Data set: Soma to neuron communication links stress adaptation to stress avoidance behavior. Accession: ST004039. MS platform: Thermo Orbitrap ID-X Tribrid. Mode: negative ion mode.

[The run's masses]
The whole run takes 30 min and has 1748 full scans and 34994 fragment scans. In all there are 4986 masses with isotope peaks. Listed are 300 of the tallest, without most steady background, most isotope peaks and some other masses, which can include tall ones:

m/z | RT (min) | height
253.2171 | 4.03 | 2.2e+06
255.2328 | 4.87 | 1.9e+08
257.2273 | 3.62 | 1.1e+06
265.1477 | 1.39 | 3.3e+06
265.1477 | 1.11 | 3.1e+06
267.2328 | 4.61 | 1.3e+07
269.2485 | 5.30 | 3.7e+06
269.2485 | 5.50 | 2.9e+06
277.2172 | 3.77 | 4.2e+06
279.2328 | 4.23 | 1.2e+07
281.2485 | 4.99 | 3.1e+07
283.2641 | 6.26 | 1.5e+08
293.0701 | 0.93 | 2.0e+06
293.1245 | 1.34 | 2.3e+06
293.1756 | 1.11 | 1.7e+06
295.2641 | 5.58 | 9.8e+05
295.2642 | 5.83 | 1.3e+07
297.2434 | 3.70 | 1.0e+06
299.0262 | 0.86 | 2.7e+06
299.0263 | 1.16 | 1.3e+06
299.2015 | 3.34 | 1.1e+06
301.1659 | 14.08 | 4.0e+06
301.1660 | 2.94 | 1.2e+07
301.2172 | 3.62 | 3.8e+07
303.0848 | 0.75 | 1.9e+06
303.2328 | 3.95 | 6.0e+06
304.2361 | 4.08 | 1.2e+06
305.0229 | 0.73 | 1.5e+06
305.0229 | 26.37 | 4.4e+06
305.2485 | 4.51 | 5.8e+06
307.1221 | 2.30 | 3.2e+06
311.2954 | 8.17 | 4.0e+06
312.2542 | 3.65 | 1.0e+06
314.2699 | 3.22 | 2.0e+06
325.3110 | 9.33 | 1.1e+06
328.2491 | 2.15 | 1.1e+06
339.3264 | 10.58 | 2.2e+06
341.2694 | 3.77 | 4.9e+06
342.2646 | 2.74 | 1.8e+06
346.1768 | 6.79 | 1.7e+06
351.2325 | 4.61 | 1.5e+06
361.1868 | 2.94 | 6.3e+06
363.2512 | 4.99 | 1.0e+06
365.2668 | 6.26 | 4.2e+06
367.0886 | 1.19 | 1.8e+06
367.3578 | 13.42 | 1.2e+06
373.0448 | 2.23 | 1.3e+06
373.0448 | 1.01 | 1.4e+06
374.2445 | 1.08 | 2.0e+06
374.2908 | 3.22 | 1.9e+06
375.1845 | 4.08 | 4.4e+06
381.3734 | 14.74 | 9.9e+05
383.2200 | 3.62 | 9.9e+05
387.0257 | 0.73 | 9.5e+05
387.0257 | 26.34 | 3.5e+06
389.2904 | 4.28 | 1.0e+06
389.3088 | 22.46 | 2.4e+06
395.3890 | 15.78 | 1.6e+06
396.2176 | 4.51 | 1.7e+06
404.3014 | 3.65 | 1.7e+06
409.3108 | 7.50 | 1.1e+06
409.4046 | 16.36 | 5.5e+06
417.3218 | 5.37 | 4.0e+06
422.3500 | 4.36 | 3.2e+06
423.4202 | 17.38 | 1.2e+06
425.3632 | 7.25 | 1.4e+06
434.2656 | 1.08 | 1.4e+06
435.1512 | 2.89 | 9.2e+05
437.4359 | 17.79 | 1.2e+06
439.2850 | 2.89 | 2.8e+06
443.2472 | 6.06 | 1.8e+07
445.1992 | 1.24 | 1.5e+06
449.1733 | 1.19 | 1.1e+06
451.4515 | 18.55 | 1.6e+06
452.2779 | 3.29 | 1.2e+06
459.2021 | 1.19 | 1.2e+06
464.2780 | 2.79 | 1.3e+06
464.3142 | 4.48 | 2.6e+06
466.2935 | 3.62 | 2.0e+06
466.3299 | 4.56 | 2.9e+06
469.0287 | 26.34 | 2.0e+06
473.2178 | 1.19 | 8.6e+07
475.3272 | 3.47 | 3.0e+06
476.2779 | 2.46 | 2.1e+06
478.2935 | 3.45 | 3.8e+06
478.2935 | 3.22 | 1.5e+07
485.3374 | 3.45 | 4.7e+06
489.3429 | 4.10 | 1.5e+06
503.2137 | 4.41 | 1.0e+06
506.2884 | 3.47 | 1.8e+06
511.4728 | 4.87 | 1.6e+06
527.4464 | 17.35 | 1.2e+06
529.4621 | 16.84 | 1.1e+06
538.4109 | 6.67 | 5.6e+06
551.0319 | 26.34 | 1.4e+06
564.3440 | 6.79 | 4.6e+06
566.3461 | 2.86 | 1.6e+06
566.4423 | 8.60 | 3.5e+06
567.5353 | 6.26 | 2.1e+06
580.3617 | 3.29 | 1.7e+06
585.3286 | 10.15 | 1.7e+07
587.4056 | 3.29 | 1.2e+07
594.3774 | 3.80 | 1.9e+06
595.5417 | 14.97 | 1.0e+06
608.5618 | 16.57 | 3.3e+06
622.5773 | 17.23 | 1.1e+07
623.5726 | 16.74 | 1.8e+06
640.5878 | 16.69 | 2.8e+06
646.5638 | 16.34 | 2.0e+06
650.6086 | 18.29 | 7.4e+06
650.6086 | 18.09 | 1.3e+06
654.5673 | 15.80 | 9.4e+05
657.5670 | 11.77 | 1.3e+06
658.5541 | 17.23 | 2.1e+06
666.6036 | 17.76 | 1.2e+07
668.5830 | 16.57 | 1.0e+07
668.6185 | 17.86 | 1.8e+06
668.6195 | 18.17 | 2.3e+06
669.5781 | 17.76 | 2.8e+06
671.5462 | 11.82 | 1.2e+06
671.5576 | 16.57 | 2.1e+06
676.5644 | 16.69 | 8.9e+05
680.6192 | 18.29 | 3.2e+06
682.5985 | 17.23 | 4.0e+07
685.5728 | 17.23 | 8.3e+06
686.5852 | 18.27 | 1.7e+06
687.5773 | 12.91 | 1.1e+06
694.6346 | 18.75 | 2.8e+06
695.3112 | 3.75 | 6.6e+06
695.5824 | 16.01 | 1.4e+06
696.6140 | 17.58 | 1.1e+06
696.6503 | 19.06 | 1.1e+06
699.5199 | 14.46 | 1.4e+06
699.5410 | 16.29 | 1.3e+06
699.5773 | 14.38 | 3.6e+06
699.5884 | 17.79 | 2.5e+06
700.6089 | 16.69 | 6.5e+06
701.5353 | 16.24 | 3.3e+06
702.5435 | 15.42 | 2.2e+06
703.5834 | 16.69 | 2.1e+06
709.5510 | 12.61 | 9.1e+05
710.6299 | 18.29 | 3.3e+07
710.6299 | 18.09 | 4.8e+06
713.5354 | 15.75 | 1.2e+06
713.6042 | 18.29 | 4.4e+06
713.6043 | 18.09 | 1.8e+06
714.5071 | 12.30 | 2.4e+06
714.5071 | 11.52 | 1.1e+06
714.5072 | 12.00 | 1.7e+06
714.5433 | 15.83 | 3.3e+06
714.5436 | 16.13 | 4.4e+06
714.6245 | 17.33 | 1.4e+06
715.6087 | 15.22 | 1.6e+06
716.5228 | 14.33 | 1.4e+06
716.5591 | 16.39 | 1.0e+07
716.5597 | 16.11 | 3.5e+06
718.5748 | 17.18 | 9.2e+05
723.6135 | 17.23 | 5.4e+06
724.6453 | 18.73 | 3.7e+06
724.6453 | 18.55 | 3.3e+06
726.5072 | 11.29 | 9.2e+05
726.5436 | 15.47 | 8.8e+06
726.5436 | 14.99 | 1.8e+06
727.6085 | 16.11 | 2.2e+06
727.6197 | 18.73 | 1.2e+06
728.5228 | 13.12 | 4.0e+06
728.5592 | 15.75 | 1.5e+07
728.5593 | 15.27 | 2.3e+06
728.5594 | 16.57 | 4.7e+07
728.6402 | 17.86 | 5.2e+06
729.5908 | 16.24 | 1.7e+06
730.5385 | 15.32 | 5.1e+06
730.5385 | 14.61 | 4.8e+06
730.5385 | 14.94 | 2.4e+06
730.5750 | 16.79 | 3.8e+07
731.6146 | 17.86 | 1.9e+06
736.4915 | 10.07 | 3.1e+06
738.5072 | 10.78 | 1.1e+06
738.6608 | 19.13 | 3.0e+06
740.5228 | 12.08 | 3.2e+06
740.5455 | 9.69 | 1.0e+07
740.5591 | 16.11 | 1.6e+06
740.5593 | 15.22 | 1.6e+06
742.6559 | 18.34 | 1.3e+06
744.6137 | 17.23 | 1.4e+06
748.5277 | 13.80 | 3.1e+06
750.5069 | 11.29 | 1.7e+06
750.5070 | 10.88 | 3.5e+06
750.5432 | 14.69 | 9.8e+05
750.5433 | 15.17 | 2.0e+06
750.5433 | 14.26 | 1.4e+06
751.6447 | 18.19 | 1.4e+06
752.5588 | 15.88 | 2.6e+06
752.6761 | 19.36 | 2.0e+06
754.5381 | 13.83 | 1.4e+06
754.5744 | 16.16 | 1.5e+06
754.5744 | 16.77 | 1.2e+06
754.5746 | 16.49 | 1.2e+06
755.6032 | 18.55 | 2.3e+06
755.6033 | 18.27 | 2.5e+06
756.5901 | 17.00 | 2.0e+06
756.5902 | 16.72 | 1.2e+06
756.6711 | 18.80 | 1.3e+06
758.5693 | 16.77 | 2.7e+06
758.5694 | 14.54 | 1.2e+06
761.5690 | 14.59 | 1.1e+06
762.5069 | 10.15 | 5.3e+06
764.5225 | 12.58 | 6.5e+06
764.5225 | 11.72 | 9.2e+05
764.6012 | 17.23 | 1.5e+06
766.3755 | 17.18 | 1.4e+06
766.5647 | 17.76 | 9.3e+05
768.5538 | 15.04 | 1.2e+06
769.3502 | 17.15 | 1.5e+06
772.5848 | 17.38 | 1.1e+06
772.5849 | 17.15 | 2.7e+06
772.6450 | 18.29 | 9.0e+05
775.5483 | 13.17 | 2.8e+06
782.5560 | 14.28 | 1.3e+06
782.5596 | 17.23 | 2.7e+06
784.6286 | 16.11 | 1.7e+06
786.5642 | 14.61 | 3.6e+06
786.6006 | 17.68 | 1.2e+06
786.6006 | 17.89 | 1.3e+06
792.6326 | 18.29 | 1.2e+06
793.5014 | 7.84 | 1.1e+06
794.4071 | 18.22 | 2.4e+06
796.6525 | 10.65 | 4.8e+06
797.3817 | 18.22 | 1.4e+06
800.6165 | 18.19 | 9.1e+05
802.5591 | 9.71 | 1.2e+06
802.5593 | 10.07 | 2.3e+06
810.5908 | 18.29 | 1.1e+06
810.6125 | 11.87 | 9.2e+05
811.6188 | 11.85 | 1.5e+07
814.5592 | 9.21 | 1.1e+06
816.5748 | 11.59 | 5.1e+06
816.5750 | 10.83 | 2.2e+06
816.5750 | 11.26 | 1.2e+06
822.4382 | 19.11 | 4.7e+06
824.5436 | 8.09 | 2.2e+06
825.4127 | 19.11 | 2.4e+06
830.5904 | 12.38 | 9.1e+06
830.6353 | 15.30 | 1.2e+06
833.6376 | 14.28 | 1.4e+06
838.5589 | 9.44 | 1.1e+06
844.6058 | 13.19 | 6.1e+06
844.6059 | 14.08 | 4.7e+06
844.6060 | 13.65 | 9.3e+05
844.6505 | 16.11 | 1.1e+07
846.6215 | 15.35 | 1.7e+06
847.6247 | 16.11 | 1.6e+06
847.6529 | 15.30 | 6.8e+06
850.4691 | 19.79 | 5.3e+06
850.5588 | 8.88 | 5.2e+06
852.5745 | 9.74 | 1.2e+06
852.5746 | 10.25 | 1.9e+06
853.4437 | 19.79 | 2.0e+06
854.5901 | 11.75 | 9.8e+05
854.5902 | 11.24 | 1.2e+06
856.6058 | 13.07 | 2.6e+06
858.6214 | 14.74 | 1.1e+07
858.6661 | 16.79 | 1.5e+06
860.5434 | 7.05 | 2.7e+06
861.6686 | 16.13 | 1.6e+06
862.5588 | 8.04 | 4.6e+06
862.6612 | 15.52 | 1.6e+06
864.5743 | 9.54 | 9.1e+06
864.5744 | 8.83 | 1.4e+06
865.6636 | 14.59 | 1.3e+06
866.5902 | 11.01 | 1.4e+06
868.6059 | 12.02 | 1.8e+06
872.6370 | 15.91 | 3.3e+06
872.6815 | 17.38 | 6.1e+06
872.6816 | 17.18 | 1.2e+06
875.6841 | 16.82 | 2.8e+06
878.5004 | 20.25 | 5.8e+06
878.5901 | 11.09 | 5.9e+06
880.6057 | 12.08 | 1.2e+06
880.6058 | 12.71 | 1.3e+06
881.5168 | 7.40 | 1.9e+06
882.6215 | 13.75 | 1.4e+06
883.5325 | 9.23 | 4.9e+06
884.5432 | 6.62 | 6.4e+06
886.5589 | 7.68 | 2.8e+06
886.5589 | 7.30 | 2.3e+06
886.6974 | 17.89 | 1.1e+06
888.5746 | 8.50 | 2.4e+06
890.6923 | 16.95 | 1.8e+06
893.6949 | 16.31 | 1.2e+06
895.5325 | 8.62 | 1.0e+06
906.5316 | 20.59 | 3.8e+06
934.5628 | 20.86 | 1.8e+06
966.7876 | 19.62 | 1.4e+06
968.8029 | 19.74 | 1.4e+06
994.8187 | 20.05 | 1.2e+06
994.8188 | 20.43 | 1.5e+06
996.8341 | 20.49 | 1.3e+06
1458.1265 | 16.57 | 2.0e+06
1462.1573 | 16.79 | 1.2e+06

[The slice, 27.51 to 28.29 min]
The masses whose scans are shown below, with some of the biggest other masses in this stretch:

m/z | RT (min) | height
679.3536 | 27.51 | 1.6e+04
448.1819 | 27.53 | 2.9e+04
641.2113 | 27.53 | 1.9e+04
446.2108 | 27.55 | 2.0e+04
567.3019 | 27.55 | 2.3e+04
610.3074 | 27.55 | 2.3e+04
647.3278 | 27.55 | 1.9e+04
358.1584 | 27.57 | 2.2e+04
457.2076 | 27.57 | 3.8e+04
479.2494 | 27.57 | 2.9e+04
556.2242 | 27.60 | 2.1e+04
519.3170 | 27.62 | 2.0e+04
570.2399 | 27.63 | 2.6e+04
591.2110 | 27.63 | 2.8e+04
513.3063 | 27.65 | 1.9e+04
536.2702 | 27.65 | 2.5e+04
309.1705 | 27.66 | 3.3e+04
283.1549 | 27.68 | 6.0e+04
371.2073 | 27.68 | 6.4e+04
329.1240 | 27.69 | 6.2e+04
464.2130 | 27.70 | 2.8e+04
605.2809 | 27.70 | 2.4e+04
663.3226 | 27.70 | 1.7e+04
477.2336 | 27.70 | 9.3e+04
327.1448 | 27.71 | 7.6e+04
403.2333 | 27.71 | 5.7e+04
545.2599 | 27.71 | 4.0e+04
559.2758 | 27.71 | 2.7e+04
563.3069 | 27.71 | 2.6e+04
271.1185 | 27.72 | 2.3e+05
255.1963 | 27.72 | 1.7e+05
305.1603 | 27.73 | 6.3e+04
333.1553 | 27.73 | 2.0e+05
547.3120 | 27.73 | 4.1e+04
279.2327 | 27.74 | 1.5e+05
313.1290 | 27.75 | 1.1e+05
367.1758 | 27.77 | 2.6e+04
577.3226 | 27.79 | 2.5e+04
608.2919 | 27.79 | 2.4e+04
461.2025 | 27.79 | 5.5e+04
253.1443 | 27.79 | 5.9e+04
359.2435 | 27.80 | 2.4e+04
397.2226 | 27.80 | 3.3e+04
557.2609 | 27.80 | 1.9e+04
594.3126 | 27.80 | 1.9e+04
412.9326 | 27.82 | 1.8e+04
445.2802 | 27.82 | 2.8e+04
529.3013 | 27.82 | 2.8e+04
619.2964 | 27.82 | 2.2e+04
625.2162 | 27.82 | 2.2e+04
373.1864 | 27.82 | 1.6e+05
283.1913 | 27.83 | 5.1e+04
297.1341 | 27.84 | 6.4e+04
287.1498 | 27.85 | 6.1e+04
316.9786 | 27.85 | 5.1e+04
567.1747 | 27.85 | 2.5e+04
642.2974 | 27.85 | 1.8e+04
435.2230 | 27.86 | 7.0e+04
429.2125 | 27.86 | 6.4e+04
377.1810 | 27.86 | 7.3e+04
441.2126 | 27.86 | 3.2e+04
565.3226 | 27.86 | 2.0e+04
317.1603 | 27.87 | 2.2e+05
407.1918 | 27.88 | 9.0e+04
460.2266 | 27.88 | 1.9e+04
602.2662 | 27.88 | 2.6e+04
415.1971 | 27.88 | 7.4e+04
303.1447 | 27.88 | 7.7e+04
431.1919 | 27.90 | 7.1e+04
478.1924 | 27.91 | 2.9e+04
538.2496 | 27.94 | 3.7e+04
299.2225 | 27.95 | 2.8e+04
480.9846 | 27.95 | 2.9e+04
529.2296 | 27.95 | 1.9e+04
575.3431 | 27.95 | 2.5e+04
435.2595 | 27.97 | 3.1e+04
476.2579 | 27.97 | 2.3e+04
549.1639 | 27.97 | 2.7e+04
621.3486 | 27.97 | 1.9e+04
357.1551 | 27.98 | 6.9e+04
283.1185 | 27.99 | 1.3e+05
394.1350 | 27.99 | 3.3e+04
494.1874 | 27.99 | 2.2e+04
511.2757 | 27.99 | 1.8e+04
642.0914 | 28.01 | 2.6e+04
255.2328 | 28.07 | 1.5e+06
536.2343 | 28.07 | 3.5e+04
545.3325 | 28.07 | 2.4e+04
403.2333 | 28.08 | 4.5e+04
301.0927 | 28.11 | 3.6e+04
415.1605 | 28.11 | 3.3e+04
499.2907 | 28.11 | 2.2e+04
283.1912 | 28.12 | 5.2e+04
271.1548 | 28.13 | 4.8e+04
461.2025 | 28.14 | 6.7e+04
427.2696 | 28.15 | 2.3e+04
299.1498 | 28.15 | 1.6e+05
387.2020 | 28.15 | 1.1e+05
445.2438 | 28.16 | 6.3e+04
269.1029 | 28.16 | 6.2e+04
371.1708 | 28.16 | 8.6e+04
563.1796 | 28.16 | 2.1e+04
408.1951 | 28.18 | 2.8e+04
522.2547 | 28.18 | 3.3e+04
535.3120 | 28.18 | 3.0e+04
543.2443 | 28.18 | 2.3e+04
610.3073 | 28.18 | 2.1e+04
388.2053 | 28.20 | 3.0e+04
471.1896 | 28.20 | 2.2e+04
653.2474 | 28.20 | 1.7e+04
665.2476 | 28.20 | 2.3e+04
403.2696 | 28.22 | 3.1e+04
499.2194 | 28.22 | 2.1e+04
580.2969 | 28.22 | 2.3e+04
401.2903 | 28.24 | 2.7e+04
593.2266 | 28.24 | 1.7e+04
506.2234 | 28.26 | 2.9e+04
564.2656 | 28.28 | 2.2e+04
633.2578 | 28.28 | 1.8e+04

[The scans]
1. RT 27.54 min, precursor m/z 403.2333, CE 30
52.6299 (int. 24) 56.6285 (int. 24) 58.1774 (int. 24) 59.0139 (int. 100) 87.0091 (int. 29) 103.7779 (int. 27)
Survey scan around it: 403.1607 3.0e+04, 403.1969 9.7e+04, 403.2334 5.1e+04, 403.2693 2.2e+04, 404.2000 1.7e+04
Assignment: Ion formula C20H35O8-; adduct and structure open. The spectrum may be mixed.
Annotated peaks:
59.0139: C2H3O2-
87.0091: C3H3O3-

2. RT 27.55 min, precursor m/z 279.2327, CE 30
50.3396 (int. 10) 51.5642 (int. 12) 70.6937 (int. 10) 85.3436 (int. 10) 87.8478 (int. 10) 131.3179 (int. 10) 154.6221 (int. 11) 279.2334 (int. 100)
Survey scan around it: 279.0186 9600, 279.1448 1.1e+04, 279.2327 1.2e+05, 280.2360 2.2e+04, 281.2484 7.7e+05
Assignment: Ion formula C18H31O2-; adduct and structure open. This scan alone may not settle the call.

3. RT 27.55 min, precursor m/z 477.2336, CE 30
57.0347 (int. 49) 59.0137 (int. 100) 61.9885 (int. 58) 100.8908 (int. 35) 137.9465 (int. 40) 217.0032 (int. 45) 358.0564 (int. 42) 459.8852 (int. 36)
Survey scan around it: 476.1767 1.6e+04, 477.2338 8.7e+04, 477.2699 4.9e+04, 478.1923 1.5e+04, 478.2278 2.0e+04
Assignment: Ion formula probably C22H37O11-. This scan alone may not settle the call. Much of the strong signal is not assigned to this ion.

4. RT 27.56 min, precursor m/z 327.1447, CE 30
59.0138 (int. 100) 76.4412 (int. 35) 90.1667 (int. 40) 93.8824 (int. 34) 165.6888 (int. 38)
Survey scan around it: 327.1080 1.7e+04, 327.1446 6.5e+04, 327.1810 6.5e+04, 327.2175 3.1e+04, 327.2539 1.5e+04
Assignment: Ion formula probably C16H23O7-. This scan alone may not settle the call. Much of the strong signal is not assigned to this ion. The spectrum may be mixed.

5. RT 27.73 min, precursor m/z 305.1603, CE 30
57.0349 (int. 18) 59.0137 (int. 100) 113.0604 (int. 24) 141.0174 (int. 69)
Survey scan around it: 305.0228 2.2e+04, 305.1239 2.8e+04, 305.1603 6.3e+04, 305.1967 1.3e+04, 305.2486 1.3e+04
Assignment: Ion formula C14H25O7-; adduct and structure open. Another ion of the same compound would help confirm this.
Annotated peaks:
57.0349: C3H5O-
59.0137: C2H3O2-
113.0604: C6H9O2-

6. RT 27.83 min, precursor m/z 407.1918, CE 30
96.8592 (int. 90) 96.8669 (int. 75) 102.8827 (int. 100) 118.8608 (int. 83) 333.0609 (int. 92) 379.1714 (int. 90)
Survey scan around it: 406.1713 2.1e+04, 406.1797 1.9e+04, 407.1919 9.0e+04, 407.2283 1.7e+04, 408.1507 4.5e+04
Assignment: Ion formula probably C18H31O10-. This scan alone may not settle the call. Much of the strong signal is not assigned to this ion.

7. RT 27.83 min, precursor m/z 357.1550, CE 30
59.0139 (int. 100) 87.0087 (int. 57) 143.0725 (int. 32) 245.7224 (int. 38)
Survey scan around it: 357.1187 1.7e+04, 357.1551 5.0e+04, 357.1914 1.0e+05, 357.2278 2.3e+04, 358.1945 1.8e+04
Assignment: Ion formula probably C17H25O8-. The spectrum may be mixed.
Annotated peaks:
59.0139: C2H3O2-
87.0087: C3H3O3-

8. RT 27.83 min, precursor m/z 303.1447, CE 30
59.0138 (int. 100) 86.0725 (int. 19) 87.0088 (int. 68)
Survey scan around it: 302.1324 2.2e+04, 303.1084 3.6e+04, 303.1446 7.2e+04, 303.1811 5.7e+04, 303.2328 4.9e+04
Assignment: Ion formula probably C14H23O7-. The spectrum may be mixed.
Annotated peaks:
59.0138: C2H3O2-
87.0088: C3H3O3-

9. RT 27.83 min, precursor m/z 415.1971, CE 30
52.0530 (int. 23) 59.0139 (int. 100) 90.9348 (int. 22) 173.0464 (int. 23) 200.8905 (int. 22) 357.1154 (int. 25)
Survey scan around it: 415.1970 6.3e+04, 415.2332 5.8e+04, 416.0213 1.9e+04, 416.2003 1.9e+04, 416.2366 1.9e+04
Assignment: Ion formula probably C20H31O9-. This scan alone may not settle the call. The spectrum may be mixed.
Annotated peaks:
59.0139: C2H3O2-
173.0464: C7H9O5-

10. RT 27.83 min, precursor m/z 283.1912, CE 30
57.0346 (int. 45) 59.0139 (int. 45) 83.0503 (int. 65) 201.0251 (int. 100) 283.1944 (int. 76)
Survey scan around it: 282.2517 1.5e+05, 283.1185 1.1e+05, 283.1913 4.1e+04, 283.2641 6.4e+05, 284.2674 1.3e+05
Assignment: Ion formula probably C16H27O4-. The spectrum may be mixed.
Annotated peaks:
57.0346: C3H5O-
59.0139: C2H3O2-
83.0503: C5H7O-
283.1944: C16H27O4- precursor

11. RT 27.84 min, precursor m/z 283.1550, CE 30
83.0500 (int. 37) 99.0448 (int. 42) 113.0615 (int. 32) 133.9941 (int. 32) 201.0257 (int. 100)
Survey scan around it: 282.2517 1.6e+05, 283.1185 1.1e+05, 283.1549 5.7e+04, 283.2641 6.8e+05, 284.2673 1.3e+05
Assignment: Ion formula probably C15H23O5-. This scan alone may not settle the call. The spectrum may be mixed.

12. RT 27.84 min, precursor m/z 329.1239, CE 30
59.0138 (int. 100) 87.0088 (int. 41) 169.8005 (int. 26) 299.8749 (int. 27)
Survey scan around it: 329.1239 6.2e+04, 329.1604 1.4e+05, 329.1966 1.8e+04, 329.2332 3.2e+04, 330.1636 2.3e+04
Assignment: Ion formula probably C15H21O8-. The spectrum may be mixed.
Annotated peaks:
59.0138: C2H3O2-
87.0088: C3H3O3-

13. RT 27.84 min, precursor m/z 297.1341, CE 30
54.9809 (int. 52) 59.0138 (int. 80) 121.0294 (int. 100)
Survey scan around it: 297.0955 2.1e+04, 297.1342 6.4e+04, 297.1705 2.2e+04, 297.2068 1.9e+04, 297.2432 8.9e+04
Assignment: Ion formula probably C15H21O6-. The spectrum may be mixed.
Annotated peaks:
59.0138: C2H3O2-
121.0294: C7H5O2-

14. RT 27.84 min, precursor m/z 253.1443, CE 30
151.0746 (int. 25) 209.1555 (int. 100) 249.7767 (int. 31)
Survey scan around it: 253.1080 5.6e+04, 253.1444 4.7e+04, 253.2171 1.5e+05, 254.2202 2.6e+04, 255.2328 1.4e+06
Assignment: Likely formula C14H22O4 ([M-H]-, ion C14H21O4-). The spectrum may be mixed.
Possible structures for C14H22O4 [M-H]- (probability):
C=C1C(=O)OC(CCCCCCCC)C1C(=O)O 0.26
4-methyl-2-octyl-5-oxo-2H-furan-3-carboxylic acid, CCCCCCCCC1OC(=O)C(C)=C1C(=O)O 0.03
not listed 0.71
Annotated peaks:
209.1555: C13H21O2-

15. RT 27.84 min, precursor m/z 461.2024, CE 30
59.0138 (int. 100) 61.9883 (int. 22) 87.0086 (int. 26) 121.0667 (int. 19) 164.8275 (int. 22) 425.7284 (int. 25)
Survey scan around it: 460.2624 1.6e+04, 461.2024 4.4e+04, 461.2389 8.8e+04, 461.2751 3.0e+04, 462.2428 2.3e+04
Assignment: Ion formula probably C21H33O11-. The spectrum may be mixed.
Annotated peaks:
59.0138: C2H3O2-
87.0086: C3H3O3-
121.0667: C8H9O-

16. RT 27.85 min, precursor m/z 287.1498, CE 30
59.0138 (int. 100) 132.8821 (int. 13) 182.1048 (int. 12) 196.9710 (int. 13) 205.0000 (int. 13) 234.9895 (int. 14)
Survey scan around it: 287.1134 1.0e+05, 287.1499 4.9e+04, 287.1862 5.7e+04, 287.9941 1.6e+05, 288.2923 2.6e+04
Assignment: Ion formula probably C14H23O6-. The spectrum may be mixed.
Annotated peaks:
59.0138: C2H3O2-

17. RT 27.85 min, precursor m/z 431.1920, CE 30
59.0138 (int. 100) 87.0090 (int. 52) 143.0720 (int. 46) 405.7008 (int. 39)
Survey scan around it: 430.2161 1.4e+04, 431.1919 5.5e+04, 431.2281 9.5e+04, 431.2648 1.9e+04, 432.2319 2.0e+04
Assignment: Ion formula probably C20H31O10-. The spectrum may be mixed.
Annotated peaks:
59.0138: C2H3O2-
87.0090: C3H3O3-
143.0720: C7H11O3-

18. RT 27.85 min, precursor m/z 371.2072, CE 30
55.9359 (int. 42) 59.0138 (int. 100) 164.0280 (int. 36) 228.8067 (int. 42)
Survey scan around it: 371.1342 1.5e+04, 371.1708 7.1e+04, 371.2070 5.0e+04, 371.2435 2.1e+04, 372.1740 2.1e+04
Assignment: Ion formula probably C19H31O7-. The spectrum may be mixed.

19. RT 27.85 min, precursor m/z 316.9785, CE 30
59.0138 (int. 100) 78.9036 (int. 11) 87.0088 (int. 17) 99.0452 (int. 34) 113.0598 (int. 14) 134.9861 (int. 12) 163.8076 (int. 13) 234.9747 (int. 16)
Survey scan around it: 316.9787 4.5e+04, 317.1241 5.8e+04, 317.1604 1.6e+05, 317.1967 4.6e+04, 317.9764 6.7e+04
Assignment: Probably not a sample metabolite as such: salt cluster ion, C2H11O9Na6-. The spectrum may be mixed.

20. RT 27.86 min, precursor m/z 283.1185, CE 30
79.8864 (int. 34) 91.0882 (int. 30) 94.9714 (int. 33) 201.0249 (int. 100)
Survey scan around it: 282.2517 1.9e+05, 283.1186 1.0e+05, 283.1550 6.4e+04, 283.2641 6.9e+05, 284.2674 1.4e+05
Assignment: Ion formula probably C14H19O6-. This scan alone may not settle the call. The spectrum may be mixed.

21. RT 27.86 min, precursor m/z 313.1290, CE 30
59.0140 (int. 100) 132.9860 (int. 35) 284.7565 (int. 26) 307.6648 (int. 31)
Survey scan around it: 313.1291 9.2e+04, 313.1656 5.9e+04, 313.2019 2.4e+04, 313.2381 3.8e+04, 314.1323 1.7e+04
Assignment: Ion formula probably C15H21O7-. This scan alone may not settle the call. The spectrum may be mixed.
Annotated peaks:
59.0140: C2H3O2-

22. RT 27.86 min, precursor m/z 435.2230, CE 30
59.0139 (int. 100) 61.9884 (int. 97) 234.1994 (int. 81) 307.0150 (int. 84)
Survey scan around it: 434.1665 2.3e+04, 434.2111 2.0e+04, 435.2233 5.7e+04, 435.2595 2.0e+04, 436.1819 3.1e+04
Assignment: Ion formula probably C20H35O10-. This scan alone may not settle the call. Much of the strong signal is not assigned to this ion.

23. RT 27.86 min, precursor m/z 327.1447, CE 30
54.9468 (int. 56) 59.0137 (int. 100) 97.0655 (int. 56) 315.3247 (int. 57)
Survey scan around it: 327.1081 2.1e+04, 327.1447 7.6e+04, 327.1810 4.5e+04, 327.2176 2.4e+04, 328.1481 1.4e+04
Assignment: Ion formula probably C16H23O7-. The spectrum may be mixed.
Annotated peaks:
59.0137: C2H3O2-
97.0655: C6H9O-

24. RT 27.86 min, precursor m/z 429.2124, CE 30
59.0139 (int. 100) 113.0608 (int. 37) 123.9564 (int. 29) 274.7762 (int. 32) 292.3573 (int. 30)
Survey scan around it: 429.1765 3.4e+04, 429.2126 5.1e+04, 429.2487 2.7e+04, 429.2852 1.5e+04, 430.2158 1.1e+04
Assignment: Ion formula probably C21H33O9-. The spectrum may be mixed.
Annotated peaks:
59.0139: C2H3O2-
113.0608: C6H9O2-

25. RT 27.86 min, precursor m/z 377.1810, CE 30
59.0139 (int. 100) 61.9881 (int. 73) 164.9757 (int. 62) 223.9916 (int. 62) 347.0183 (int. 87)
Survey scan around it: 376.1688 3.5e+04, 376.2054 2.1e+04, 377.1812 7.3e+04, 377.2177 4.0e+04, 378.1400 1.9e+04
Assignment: Ion formula probably C17H29O9-. Much of the strong signal is not assigned to this ion.

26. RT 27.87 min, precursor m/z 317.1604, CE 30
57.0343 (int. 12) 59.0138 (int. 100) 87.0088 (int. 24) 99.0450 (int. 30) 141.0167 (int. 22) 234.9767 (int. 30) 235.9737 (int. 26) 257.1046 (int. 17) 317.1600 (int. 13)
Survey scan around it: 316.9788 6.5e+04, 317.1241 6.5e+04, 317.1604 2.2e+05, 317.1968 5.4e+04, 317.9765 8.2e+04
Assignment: Ion formula probably C15H25O7-.
Annotated peaks:
57.0343: C3H5O-
59.0138: C2H3O2-
87.0088: C3H3O3-
99.0450: C5H7O2-
317.1600: C15H25O7- precursor

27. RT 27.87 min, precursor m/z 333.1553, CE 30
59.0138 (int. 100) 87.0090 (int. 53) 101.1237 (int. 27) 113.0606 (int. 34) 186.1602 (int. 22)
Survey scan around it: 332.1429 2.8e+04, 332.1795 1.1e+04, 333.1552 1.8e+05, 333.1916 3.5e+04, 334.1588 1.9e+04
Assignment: Ion formula probably C15H25O8-.
Annotated peaks:
59.0138: C2H3O2-
87.0090: C3H3O3-
113.0606: C6H9O2-

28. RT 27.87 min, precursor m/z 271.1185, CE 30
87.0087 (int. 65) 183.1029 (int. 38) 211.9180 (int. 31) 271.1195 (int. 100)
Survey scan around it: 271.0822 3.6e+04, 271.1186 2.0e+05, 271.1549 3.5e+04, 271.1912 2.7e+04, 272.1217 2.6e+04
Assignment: Ion formula C13H19O6-; adduct and structure open. This scan alone may not settle the call.
Annotated peaks:
87.0087: C3H3O3-
183.1029: C10H15O3-
271.1195: C13H19O6- precursor

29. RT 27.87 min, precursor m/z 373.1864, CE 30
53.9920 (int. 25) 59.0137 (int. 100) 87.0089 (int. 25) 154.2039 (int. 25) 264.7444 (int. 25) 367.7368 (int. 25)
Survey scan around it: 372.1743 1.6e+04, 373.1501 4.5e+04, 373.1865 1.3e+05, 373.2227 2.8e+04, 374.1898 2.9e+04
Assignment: Ion formula probably C18H29O8-.
Annotated peaks:
59.0137: C2H3O2-
87.0089: C3H3O3-

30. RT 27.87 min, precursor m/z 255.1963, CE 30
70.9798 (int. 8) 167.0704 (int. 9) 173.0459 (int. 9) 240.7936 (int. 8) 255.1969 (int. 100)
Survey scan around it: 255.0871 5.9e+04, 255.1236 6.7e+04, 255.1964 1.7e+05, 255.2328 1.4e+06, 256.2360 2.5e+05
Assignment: Ion formula probably C15H27O3-. This scan alone may not settle the call. The spectrum may be mixed.

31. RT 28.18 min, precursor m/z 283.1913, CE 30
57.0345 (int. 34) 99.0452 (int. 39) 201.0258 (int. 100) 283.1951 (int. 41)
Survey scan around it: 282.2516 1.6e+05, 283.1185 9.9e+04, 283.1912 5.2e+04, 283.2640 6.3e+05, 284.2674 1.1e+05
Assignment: Ion formula C16H27O4-; adduct and structure open. This scan alone may not settle the call. The spectrum may be mixed.

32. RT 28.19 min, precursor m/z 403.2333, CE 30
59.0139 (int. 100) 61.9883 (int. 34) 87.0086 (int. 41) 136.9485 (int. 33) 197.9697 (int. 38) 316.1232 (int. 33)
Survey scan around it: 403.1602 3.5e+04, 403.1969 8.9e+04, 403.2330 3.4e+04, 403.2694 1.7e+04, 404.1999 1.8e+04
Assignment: Ion formula probably C20H35O8-. The spectrum may be mixed.
Annotated peaks:
59.0139: C2H3O2-
87.0086: C3H3O3-

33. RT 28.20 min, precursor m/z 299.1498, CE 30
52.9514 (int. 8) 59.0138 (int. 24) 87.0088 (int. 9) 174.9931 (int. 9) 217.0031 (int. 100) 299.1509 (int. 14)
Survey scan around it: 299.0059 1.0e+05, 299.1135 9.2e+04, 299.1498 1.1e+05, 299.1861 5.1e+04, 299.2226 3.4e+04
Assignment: Ion formula probably C15H23O6-. Another ion of the same compound would help confirm this. Much of the strong signal is not assigned to this ion. The spectrum may be mixed.

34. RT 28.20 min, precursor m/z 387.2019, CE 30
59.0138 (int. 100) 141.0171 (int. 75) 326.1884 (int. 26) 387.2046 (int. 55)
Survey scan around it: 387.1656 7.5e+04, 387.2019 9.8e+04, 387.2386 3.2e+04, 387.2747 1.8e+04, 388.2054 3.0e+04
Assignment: Ion formula probably C19H31O8-. The spectrum may be mixed.

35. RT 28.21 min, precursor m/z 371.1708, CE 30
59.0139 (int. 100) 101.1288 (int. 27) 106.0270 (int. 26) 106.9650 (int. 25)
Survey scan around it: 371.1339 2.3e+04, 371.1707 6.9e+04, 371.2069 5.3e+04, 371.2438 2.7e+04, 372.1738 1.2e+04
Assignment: Ion formula probably C18H27O8-. The spectrum may be mixed.
Annotated peaks:
59.0139: C2H3O2-

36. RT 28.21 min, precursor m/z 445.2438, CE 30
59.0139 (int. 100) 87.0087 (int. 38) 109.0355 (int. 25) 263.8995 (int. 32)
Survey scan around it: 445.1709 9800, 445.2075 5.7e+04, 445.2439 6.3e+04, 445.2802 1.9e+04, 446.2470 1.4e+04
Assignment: Ion formula probably C22H37O9-. The spectrum may be mixed.
Annotated peaks:
59.0139: C2H3O2-
87.0087: C3H3O3-

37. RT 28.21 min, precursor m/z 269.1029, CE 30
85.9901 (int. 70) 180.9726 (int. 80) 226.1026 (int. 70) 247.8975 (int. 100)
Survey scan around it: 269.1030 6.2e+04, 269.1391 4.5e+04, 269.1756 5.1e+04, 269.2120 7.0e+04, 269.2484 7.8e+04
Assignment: Ion formula probably C13H17O6-. This scan alone may not settle the call. The spectrum may be mixed.

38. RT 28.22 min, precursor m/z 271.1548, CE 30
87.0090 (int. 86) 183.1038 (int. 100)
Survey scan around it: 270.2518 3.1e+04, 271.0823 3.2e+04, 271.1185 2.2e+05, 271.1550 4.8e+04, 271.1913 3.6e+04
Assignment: Ion formula C14H23O5-; adduct and structure open. This scan alone may not settle the call. The spectrum may be mixed.

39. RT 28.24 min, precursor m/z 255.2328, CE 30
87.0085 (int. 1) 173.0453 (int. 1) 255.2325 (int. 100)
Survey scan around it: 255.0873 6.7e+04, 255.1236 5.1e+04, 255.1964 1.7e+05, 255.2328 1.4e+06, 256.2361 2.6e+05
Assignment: Ion formula probably C16H31O2-. This scan alone may not settle the call.

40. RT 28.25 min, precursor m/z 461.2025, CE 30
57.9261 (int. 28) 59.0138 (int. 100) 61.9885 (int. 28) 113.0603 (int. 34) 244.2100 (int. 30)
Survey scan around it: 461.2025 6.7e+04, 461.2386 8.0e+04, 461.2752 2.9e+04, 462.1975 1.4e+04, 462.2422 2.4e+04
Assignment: Ion formula probably C21H33O11-. This scan alone may not settle the call. The spectrum may be mixed.
Annotated peaks:
59.0138: C2H3O2-
113.0603: C6H9O2-

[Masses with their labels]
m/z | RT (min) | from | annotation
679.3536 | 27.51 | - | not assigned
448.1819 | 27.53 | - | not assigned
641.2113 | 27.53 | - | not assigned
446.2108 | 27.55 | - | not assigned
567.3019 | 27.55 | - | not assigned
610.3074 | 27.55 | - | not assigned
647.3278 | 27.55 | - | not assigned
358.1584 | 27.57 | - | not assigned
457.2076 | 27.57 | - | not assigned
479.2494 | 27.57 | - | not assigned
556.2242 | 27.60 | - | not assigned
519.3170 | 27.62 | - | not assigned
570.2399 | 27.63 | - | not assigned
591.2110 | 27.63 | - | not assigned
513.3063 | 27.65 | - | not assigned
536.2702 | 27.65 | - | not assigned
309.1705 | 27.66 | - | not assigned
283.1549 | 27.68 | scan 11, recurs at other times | tentatively C15H23O5- (the spectrum may be mixed) (perhaps background, or a peak's tail)
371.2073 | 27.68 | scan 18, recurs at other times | tentatively C19H31O7- (the spectrum may be mixed) (perhaps background, or a peak's tail)
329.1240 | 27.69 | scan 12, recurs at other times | tentatively C15H21O8- (the spectrum may be mixed) (perhaps background, or a peak's tail)
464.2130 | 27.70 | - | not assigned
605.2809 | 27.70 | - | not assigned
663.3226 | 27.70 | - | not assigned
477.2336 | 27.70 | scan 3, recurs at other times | tentatively C22H37O11- (the spectrum may be mixed) (perhaps background, or a peak's tail)
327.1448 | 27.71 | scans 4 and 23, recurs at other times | tentatively C16H23O7- (the spectrum may be mixed) (perhaps background, or a peak's tail)
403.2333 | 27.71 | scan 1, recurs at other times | C20H35O8- (the spectrum may be mixed) (perhaps background, or a peak's tail)
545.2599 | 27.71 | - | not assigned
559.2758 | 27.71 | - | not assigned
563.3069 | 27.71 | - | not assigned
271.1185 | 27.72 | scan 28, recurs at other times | probably C13H19O6- (perhaps background, or a peak's tail)
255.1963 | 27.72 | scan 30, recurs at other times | tentatively C15H27O3- (the spectrum may be mixed) (perhaps background, or a peak's tail)
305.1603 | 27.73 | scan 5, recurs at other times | probably C14H25O7- (perhaps background, or a peak's tail)
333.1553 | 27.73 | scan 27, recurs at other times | tentatively C15H25O8- (perhaps background, or a peak's tail)
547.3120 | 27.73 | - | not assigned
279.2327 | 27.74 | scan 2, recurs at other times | probably C18H31O2- (perhaps background, or a peak's tail)
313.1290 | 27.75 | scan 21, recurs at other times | tentatively C15H21O7- (the spectrum may be mixed) (perhaps background, or a peak's tail)
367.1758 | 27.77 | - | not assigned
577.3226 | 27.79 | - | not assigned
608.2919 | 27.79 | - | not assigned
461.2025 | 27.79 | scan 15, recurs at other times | tentatively C21H33O11- (the spectrum may be mixed) (perhaps background, or a peak's tail)
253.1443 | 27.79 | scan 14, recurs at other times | probably C14H22O4 [M-H]- (the spectrum may be mixed) (perhaps background, or a peak's tail)
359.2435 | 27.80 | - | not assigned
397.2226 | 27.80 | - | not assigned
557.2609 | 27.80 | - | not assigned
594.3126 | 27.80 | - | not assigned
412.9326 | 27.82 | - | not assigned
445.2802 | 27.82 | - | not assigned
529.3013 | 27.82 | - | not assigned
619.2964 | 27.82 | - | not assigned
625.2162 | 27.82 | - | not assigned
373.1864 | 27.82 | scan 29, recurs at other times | tentatively C18H29O8- (perhaps background, or a peak's tail)
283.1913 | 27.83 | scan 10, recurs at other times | tentatively C16H27O4- (the spectrum may be mixed) (perhaps background, or a peak's tail)
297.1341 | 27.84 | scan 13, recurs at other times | tentatively C15H21O6- (the spectrum may be mixed) (perhaps background, or a peak's tail)
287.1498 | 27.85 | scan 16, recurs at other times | tentatively C14H23O6- (the spectrum may be mixed) (perhaps background, or a peak's tail)
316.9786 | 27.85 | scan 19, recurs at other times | probably a salt cluster ion (perhaps background, or a peak's tail)
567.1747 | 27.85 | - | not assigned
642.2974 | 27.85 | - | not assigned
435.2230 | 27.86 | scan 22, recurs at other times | tentatively C20H35O10- (the spectrum may be mixed) (perhaps background, or a peak's tail)
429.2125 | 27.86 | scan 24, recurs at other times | tentatively C21H33O9- (the spectrum may be mixed) (perhaps background, or a peak's tail)
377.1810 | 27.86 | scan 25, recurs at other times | tentatively C17H29O9- (the spectrum may be mixed) (perhaps background, or a peak's tail)
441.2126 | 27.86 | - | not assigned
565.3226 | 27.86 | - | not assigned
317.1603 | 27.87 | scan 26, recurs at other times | tentatively C15H25O7- (perhaps background, or a peak's tail)
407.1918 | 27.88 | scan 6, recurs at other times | tentatively C18H31O10- (the spectrum may be mixed) (perhaps background, or a peak's tail)
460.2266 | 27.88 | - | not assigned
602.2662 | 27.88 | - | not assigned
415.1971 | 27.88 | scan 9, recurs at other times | tentatively C20H31O9- (the spectrum may be mixed) (perhaps background, or a peak's tail)
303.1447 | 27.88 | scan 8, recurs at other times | tentatively C14H23O7- (the spectrum may be mixed) (perhaps background, or a peak's tail)
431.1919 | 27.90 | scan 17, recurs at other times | tentatively C20H31O10- (the spectrum may be mixed) (perhaps background, or a peak's tail)
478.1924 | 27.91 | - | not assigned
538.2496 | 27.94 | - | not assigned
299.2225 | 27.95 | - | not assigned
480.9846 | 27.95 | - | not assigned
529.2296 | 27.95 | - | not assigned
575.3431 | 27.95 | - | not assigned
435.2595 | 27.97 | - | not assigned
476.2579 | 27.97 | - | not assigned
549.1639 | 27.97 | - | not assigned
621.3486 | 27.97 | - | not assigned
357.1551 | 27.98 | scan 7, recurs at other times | tentatively C17H25O8- (the spectrum may be mixed) (perhaps background, or a peak's tail)
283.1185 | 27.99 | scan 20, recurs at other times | tentatively C14H19O6- (the spectrum may be mixed) (perhaps background, or a peak's tail)
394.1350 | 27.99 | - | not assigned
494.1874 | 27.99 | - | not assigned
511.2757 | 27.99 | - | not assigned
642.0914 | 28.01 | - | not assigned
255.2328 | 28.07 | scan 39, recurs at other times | tentatively C16H31O2- (perhaps background, or a peak's tail)
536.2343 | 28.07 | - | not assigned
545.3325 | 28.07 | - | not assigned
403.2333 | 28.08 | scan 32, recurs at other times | tentatively C20H35O8- (the spectrum may be mixed) (perhaps background, or a peak's tail)
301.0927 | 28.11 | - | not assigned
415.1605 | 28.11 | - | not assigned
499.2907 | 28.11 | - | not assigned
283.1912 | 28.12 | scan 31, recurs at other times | probably C16H27O4- (the spectrum may be mixed) (perhaps background, or a peak's tail)
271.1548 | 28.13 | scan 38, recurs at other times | probably C14H23O5- (the spectrum may be mixed) (perhaps background, or a peak's tail)
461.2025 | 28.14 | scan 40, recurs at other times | tentatively C21H33O11- (the spectrum may be mixed) (perhaps background, or a peak's tail)
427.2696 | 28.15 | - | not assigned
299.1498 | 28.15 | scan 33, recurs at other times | tentatively C15H23O6- (the spectrum may be mixed) (perhaps background, or a peak's tail)
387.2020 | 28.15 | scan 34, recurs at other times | tentatively C19H31O8- (the spectrum may be mixed) (perhaps background, or a peak's tail)
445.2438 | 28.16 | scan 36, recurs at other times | tentatively C22H37O9- (the spectrum may be mixed) (perhaps background, or a peak's tail)
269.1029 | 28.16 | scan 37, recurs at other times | tentatively C13H17O6- (the spectrum may be mixed) (perhaps background, or a peak's tail)
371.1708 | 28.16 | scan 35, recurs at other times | tentatively C18H27O8- (the spectrum may be mixed) (perhaps background, or a peak's tail)
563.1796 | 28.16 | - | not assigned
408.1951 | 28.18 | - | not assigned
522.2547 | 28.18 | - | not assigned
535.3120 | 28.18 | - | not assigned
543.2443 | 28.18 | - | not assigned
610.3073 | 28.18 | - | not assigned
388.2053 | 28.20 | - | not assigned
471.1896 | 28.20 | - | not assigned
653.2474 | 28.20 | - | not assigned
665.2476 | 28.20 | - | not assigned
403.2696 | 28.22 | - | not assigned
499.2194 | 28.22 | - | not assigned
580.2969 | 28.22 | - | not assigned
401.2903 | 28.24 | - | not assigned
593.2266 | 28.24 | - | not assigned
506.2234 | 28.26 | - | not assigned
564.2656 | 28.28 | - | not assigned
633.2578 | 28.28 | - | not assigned